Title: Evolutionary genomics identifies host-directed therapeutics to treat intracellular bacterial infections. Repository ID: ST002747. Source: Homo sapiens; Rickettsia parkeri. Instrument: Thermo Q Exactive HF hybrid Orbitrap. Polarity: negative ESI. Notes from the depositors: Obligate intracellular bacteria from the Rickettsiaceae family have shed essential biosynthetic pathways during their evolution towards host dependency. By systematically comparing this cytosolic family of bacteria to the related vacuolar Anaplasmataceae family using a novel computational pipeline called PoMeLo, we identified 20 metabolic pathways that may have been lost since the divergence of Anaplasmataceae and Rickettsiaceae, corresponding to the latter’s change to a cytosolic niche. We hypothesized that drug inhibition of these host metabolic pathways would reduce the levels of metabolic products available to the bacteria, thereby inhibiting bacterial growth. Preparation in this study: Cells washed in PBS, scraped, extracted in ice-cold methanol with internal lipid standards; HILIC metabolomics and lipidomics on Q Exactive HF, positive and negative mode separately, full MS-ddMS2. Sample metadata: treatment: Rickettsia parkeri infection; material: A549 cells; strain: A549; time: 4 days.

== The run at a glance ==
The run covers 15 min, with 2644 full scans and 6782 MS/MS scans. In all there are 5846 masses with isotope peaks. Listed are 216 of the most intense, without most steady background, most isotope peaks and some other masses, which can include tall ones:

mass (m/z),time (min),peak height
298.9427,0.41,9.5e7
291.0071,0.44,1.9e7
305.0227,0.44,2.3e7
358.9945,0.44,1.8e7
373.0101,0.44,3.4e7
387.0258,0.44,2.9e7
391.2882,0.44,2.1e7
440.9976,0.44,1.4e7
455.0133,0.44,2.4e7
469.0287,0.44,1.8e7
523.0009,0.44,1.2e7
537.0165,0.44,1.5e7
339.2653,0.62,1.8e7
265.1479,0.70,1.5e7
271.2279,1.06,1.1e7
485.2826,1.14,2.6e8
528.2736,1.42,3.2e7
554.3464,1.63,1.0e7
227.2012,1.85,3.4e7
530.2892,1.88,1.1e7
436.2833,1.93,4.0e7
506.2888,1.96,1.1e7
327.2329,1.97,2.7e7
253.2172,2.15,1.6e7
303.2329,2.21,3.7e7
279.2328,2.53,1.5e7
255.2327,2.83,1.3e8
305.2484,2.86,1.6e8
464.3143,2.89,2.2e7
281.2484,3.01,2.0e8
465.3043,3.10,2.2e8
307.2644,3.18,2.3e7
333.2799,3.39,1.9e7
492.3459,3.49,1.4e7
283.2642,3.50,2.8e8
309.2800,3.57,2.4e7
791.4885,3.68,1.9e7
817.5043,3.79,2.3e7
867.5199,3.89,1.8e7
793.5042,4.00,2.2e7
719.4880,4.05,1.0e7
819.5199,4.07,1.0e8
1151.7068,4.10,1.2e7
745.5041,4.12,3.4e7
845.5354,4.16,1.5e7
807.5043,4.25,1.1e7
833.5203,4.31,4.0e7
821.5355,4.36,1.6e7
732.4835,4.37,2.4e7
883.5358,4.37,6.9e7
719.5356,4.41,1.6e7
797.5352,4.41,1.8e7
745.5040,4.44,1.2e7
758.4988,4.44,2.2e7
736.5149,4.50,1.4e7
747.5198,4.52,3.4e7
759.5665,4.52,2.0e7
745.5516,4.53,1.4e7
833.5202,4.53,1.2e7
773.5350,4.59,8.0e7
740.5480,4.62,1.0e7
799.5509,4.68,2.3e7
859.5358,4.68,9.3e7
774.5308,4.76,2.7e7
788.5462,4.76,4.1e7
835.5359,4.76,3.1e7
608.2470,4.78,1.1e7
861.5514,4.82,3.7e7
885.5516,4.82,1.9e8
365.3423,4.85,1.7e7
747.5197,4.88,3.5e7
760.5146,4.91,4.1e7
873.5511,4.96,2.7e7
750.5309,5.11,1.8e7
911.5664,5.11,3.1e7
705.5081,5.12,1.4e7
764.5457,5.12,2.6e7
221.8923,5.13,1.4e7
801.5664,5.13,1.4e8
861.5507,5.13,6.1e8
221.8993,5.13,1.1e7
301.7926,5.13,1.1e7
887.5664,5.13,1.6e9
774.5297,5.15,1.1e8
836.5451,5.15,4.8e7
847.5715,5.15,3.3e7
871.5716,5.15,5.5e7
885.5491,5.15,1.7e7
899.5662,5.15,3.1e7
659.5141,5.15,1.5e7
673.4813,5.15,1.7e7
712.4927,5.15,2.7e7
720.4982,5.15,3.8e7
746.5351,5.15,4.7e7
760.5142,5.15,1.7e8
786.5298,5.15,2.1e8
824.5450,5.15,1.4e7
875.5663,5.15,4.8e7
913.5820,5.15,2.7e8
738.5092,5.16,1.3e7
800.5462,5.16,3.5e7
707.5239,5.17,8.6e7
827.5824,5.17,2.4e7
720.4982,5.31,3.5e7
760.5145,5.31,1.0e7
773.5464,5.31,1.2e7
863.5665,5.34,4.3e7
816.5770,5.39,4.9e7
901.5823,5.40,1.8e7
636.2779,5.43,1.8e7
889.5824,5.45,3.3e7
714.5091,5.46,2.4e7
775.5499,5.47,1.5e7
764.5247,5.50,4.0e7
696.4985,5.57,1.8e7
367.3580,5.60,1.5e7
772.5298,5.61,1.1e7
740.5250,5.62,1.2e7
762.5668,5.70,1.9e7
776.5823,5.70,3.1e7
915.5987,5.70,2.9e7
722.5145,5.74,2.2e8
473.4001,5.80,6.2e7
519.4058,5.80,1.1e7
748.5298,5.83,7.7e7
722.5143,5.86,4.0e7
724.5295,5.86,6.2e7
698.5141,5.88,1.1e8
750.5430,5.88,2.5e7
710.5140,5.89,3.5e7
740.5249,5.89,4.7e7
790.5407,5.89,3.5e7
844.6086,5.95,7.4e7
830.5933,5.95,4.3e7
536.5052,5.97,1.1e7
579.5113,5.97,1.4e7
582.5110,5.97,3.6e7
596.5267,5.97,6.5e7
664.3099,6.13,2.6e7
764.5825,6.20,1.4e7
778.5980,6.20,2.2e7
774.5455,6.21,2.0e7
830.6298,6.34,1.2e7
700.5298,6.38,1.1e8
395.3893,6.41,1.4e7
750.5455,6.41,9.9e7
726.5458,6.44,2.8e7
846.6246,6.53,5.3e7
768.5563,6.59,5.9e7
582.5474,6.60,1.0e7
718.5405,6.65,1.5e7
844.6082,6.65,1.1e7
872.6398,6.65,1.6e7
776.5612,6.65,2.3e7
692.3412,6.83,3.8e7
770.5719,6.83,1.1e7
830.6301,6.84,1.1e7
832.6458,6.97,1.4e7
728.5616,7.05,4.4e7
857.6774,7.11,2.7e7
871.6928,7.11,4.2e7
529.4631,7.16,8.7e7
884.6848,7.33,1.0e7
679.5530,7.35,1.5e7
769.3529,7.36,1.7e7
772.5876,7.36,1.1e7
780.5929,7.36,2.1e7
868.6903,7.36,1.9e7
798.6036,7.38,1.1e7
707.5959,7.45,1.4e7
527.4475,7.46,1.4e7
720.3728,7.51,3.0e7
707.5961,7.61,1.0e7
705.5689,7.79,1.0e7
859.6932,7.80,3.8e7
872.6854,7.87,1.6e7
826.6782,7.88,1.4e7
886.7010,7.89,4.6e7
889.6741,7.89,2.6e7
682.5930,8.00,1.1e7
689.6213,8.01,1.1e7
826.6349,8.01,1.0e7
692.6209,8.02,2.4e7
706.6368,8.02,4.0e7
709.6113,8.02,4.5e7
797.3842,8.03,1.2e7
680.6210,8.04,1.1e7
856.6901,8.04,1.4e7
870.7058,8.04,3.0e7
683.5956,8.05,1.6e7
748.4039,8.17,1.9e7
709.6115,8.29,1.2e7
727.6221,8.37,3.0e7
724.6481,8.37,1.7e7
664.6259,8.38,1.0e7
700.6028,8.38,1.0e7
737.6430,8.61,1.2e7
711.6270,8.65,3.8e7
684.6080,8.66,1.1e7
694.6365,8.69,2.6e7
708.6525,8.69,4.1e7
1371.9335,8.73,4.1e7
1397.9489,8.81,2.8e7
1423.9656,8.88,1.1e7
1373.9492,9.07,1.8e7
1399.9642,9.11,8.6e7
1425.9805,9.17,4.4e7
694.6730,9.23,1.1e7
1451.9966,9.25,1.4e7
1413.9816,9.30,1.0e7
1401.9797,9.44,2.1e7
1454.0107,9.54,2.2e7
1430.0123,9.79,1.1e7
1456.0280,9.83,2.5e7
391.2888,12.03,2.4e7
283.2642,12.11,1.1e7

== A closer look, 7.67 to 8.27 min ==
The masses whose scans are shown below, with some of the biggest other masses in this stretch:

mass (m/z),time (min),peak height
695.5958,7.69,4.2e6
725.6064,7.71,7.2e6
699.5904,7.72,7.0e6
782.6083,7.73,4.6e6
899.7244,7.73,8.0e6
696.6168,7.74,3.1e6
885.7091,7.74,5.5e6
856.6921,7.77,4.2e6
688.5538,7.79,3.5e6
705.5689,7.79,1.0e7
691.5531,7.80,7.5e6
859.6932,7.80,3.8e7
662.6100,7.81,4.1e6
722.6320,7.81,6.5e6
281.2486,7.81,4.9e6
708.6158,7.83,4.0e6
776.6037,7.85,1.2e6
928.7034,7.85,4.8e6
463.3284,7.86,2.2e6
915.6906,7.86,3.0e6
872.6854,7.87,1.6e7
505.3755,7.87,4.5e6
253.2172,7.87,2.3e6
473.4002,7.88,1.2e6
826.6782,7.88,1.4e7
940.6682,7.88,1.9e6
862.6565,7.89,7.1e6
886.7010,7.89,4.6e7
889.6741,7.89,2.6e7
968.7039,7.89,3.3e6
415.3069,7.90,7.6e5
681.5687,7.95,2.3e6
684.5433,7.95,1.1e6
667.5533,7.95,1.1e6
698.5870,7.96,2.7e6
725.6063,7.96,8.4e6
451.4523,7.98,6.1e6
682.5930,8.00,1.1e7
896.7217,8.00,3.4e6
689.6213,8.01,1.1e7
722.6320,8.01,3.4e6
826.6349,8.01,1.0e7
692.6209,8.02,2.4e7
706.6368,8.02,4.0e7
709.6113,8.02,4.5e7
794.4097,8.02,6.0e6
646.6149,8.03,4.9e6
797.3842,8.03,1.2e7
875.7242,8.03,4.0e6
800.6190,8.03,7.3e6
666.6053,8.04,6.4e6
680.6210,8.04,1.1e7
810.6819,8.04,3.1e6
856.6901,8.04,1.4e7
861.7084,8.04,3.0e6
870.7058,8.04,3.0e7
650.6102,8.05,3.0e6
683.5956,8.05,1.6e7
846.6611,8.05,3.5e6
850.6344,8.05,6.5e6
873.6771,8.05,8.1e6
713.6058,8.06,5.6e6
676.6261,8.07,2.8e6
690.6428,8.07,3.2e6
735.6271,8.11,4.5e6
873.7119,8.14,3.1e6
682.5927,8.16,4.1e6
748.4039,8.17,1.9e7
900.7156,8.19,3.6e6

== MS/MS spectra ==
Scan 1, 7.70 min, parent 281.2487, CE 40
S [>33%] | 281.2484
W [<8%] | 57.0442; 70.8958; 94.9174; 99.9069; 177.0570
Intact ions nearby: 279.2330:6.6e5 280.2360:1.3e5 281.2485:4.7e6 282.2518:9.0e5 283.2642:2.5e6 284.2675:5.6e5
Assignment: Best ion formula, uncertain: C18H33O2-. Possibly formed in the source.

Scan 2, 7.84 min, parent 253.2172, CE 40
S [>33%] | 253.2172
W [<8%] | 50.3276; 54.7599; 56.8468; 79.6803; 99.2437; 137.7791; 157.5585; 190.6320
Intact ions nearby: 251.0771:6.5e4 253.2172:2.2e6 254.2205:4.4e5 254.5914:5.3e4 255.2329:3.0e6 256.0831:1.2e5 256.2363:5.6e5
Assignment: Best ion formula, uncertain: C16H29O2-. A better scan would help confirm this.

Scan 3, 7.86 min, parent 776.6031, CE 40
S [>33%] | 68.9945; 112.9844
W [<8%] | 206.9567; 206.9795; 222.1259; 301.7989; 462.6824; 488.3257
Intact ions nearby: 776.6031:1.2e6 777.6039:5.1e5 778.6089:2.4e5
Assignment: Best ion formula, uncertain: C44H83NNaO8-. This ion alone may not settle the call.

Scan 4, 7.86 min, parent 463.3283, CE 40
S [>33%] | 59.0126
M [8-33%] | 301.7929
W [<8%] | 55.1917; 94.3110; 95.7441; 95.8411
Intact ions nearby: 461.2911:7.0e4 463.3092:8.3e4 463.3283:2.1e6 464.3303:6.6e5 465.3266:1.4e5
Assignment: Best ion formula, uncertain: C24H47O8-. A better scan would help confirm this.

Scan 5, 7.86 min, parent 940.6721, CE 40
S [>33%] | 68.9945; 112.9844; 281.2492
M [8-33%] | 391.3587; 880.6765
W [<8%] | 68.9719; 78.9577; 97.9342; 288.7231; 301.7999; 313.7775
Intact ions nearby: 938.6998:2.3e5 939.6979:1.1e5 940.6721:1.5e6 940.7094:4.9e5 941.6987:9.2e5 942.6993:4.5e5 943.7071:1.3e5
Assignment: Ion formula C50H95NNaO13-; adduct and structure open. This ion alone may not settle the call.

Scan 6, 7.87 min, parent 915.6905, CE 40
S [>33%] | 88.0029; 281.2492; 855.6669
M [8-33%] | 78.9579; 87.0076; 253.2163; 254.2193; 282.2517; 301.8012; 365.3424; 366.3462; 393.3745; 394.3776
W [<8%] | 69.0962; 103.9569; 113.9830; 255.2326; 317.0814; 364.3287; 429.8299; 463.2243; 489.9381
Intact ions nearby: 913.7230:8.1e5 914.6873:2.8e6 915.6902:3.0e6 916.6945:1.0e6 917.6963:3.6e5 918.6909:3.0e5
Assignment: Ion formula C51H97NO10P-; adduct and structure open. The selected precursor is its M+1 isotope peak.

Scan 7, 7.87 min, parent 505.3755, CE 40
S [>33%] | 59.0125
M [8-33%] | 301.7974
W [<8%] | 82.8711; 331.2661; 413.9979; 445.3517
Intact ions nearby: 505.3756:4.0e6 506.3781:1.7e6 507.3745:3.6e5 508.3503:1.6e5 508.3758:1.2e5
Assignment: Best ion formula, uncertain: C27H53O8-. A better scan would help confirm this.

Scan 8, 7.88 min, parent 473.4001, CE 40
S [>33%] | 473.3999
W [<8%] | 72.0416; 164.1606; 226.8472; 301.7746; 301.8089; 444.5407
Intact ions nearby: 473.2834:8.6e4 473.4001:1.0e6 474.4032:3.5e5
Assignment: Best ion formula, uncertain: C31H53O3-. A better scan would help confirm this.

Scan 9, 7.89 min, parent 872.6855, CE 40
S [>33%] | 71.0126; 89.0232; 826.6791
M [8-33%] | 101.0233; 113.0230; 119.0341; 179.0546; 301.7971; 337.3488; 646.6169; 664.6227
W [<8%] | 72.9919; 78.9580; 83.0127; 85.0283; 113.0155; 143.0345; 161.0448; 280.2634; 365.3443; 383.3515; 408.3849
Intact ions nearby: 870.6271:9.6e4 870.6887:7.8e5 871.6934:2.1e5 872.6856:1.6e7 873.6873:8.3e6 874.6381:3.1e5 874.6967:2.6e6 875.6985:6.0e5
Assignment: Ion formula C49H94NO11-; adduct and structure open.

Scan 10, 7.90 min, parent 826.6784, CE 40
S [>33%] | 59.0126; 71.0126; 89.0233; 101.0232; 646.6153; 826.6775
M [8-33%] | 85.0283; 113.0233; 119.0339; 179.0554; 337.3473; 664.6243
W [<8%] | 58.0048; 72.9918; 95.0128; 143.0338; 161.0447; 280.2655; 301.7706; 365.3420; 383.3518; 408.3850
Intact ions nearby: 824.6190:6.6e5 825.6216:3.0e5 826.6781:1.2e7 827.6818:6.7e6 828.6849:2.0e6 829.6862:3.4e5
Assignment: Comes out with scan 9, and together they fit one molecule, C48H93NO9, as [M+HCOO]- there and [M-H]- here. So this ion is probably C48H92NO9-.

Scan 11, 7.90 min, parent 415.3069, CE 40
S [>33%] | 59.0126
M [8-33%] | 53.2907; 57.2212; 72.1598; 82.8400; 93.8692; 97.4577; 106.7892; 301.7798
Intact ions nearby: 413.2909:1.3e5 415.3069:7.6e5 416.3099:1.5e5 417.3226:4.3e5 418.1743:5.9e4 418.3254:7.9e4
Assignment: Best ion formula, uncertain: C23H43O6-.

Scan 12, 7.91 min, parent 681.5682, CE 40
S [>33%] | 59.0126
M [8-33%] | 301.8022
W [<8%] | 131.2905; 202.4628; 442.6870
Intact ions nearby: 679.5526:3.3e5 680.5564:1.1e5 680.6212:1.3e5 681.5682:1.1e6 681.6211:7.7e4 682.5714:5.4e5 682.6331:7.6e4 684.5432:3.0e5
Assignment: Ion formula C41H77O7-; adduct and structure open.

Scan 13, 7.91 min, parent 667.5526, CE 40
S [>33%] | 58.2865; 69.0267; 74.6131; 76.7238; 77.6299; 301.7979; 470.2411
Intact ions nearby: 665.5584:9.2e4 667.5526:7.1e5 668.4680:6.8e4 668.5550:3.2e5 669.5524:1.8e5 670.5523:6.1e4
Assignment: Appears at about the same time as scan 12, and the two masses fit one molecule, C39H74O5, as [M+CH3COO]- there and [M+HCOO]- here. That would make the ion C40H75O7-.

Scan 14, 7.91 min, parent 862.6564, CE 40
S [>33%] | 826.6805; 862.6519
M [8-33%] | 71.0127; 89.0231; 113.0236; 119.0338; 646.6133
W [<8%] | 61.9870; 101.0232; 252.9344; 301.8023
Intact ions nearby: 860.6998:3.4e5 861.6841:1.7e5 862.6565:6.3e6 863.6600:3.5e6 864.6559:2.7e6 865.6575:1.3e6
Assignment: Comes out with scan 9, and together they fit one molecule, C48H93NO9, as [M+HCOO]- there and [M+Cl]- here. The ion is then C48H93ClNO9-.

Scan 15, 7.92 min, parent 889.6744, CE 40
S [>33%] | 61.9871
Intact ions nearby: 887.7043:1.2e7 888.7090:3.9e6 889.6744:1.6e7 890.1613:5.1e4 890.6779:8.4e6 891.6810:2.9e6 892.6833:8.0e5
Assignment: Elutes with scan 9, and the two masses fit one molecule, C48H93NO9, as [M+HCOO]- there and [M+NO3]- here. Going by this scan only: Best ion formula, uncertain: C49H95NO10P-. The selected precursor is its M+1 isotope peak.

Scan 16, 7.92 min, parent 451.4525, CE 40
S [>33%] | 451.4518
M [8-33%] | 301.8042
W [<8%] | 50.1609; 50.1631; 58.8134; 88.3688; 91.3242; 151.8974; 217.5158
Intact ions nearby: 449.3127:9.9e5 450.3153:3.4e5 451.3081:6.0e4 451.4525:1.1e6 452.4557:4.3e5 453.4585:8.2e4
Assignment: Best ion formula, uncertain: C30H59O2-. A better scan would help confirm this.

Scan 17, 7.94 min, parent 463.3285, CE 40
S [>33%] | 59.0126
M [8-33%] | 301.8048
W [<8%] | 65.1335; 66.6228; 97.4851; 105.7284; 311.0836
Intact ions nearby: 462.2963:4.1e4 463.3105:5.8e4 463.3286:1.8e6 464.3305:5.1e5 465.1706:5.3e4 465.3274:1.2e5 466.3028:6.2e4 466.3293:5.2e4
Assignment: Best ion formula, uncertain: C24H47O8-.

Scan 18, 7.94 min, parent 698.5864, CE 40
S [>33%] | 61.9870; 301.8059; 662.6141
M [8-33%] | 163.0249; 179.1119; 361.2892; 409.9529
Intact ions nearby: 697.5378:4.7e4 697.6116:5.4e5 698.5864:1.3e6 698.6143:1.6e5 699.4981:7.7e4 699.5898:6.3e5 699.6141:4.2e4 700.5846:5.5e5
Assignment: Best ion formula, uncertain: C42H81ClNO4-. This ion alone may not settle the call.

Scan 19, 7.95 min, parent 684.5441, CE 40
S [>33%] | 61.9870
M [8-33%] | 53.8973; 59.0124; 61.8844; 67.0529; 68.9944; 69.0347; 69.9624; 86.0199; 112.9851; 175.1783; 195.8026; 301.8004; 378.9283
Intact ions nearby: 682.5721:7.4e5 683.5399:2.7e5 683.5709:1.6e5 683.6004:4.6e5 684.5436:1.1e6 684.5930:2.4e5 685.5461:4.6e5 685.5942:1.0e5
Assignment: Elutes with scan 12, and together they fit one molecule, C39H74O5, as [M+CH3COO]- there and [M+NO3]- here. Without that clue: Likely inorganic or metal-containing ion.

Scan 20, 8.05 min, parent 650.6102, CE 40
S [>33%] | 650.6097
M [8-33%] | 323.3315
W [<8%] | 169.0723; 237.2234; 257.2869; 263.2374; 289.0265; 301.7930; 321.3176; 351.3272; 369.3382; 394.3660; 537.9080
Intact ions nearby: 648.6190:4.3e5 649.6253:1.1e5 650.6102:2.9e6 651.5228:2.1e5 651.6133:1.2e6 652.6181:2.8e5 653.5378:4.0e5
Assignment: Ion formula C41H80NO4-; adduct and structure open. A better scan would help confirm this.

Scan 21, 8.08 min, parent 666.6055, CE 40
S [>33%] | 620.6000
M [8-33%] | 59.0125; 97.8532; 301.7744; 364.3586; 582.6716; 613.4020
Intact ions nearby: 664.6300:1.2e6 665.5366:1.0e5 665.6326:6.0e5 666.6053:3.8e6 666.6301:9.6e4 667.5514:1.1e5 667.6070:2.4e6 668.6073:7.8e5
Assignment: Ion formula C41H80NO5-; adduct and structure open.

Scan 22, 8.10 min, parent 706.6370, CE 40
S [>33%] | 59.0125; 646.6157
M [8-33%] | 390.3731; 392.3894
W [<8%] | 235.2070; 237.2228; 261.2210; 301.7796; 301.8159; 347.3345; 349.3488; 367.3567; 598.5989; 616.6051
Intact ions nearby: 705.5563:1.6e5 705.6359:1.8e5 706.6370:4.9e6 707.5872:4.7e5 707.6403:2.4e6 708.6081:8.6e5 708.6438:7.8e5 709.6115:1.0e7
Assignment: Ion formula C44H84NO5-; adduct and structure open.

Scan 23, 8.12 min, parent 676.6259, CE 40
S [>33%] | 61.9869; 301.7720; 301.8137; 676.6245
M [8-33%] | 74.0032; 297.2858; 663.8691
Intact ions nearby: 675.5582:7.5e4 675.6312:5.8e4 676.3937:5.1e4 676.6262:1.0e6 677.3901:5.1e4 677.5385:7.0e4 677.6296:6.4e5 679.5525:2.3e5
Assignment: Likely inorganic or metal-containing ion.

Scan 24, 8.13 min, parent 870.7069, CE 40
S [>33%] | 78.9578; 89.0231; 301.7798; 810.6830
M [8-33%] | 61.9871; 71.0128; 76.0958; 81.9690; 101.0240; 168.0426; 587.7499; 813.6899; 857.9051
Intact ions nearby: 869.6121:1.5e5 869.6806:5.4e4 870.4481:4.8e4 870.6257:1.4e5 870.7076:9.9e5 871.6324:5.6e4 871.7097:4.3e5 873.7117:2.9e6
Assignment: Best ion formula, uncertain: C50H96NO10-. Much of the strong signal is not assigned to this ion.

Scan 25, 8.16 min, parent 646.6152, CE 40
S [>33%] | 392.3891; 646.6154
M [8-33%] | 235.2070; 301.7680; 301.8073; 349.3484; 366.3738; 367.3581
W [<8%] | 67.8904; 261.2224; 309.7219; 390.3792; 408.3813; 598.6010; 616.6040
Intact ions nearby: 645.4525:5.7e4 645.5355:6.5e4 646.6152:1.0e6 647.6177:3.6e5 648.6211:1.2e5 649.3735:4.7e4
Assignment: Comes out with scan 22, and the two masses fit one molecule, C42H81NO3, as [M+CH3COO]- there and [M-H]- here. A weak lead: Cer 42:2;O2, C42H81NO3, [M-H]-.
Peak formulas, by exact mass: 235.2070 C16H27O-; 261.2224 C18H29O-; 366.3738 C24H48NO-; 367.3581 C24H47O2-; 392.3891 C26H50NO-; 616.6040 C41H78NO2- loss of CH2O; 646.6154 C42H80NO3- precursor

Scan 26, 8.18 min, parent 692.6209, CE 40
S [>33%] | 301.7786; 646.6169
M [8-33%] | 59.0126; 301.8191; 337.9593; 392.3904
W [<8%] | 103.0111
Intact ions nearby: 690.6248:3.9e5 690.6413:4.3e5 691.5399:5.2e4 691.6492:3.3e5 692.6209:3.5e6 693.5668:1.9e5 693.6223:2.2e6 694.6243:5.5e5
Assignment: Appears at about the same time as scan 25, and the two masses fit one molecule, C42H81NO3, as [M-H]- there and [M+HCOO]- here. That would make the ion C43H82NO5-.

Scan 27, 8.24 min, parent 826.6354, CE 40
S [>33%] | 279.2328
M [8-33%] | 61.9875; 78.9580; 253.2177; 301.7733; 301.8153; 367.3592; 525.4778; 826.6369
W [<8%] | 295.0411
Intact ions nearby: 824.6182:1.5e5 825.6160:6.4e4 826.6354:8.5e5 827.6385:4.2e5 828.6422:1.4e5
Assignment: C47H89NO8P-; most likely C47H90NO8P as [M-H]-. No structure assigned. Class: Glycerophospholipids.
Peak formulas, by exact mass: 78.9580 O3P-; 253.2177 C16H29O2-; 279.2328 C18H31O2-; 826.6369 C47H89NO8P- precursor

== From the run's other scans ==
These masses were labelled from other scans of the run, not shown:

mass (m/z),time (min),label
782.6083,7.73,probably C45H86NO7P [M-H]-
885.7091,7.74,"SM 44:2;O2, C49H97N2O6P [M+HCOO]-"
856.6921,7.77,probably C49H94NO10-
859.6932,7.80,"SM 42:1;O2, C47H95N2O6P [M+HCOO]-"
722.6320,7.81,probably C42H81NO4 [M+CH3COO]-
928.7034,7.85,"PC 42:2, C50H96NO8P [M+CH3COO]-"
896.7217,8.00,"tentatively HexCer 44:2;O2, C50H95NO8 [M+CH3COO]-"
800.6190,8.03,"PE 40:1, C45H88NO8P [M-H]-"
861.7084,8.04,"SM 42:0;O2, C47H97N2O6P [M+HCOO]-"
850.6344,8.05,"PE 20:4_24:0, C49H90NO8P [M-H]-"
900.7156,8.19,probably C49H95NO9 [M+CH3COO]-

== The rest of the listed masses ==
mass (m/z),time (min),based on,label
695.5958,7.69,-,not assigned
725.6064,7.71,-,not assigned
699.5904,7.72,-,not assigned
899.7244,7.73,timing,probably [M+CH3COO]- of the molecule that gives 885.7091 (SM 44:2;O2)
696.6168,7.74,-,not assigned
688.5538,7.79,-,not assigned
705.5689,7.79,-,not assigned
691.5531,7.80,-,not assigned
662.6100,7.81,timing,probably [M-H]- of the molecule that gives 722.6320 (C42H81NO4)
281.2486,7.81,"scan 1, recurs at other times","tentatively C18H33O2- (perhaps background, or a peak's tail)"
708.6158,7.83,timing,probably [M+HCOO]- of the molecule that gives 722.6320 (C42H81NO4)
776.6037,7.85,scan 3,tentatively C44H83NNaO8-
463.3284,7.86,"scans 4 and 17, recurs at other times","tentatively C24H47O8- (perhaps background, or a peak's tail)"
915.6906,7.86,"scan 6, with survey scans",probably an isotope peak of 914.6867
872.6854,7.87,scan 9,"probably C49H94NO11-, which with 826.6782, 886.7010, 862.6565 and 889.6741 fits [M+HCOO]- of C48H93NO9"
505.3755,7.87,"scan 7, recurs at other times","tentatively C27H53O8- (perhaps background, or a peak's tail)"
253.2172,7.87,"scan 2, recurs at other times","tentatively C16H29O2- (perhaps background, or a peak's tail)"
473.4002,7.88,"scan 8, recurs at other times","tentatively C31H53O3- (perhaps background, or a peak's tail)"
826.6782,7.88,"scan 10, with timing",probably [M-H]- of the molecule that gives 872.6854 (C48H93NO9)
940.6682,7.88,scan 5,probably C50H95NNaO13-
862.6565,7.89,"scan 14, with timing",probably [M+Cl]- of the molecule that gives 872.6854 (C48H93NO9)
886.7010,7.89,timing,probably [M+CH3COO]- of the molecule that gives 872.6854 (C48H93NO9)
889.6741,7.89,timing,probably [M+NO3]- of the molecule that gives 872.6854 (C48H93NO9)
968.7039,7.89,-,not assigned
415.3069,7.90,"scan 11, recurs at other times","tentatively C23H43O6- (perhaps background, or a peak's tail)"
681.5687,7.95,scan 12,"probably C41H77O7-, which with 667.5533 and 684.5433 fits [M+CH3COO]- of C39H74O5"
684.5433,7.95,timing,probably [M+NO3]- of the molecule that gives 681.5687 (C39H74O5)
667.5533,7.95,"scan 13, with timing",probably [M+HCOO]- of the molecule that gives 681.5687 (C39H74O5)
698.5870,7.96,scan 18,tentatively C42H81ClNO4-
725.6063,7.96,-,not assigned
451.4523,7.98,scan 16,tentatively C30H59O2-
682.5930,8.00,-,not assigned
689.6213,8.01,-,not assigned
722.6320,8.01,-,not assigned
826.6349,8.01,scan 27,probably C47H90NO8P [M-H]-
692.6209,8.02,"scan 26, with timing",probably [M+HCOO]- of the molecule that gives 646.6149 (tentatively Cer 42:2;O2)
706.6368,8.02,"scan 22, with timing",probably [M+CH3COO]- of the molecule that gives 646.6149 (tentatively Cer 42:2;O2)
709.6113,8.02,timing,probably [M+NO3]- of the molecule that gives 646.6149 (tentatively Cer 42:2;O2)
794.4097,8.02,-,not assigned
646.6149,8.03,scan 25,"tentatively Cer 42:2;O2, C42H81NO3 [M-H]-"
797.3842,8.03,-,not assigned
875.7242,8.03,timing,probably [M+CH3COO]- of the molecule that gives 861.7084 (SM 42:0;O2)
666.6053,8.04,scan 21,"probably C41H80NO5-, which with 680.6210 and 683.5956 fits [M+HCOO]- of C40H79NO3"
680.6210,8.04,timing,probably [M+CH3COO]- of the molecule that gives 666.6053 (C40H79NO3)
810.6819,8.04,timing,probably [M-H]- of the molecule that gives 870.7058 (tentatively C48H93NO8)
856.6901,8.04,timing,probably [M+HCOO]- of the molecule that gives 870.7058 (tentatively C48H93NO8)
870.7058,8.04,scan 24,"tentatively C50H96NO10- (the spectrum may be mixed), which with 810.6819, 856.6901, 846.6611 and 873.6771 fits [M+CH3COO]- of C48H93NO8"
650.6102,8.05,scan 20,probably C41H80NO4-
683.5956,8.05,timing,probably [M+NO3]- of the molecule that gives 666.6053 (C40H79NO3)
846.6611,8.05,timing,probably [M+Cl]- of the molecule that gives 870.7058 (tentatively C48H93NO8)
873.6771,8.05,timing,probably [M+NO3]- of the molecule that gives 870.7058 (tentatively C48H93NO8)
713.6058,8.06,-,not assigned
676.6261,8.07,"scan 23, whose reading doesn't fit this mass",not assigned
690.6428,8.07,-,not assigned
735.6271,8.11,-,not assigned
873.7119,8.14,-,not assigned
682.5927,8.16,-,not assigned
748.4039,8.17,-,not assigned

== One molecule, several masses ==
- At 7.74 min, 2 masses probably come from one molecule, SM 44:2;O2 (C49H97N2O6P): 885.7091 [M+HCOO]- and 899.7244 [M+CH3COO]-.
- At 7.81 min, 3 masses probably come from one molecule, C42H81NO4: 722.6320 [M+CH3COO]-, 662.6100 [M-H]- and 708.6158 [M+HCOO]-.
- At 7.87 min, 5 masses probably come from one molecule, C48H93NO9: 872.6854 [M+HCOO]-, 826.6782 [M-H]-, 886.7010 [M+CH3COO]-, 862.6565 [M+Cl]- and 889.6741 [M+NO3]-.
- At 7.95 min, 3 masses probably come from one molecule, C39H74O5: 681.5687 [M+CH3COO]-, 667.5533 [M+HCOO]- and 684.5433 [M+NO3]-.
- At 8.03 min, 4 masses probably come from one molecule, tentatively Cer 42:2;O2 (C42H81NO3): 646.6149 [M-H]-, 692.6209 [M+HCOO]-, 706.6368 [M+CH3COO]- and 709.6113 [M+NO3]-.
- At 8.04 min, 2 masses probably come from one molecule, SM 42:0;O2 (C47H97N2O6P): 861.7084 [M+HCOO]- and 875.7242 [M+CH3COO]-.
- At 8.04 min, 5 masses probably come from one molecule, C48H93NO8: 870.7058 [M+CH3COO]-, 810.6819 [M-H]-, 856.6901 [M+HCOO]-, 846.6611 [M+Cl]- and 873.6771 [M+NO3]-.
- At 8.04 min, 3 masses probably come from one molecule, C40H79NO3: 666.6053 [M+HCOO]-, 680.6210 [M+CH3COO]- and 683.5956 [M+NO3]-.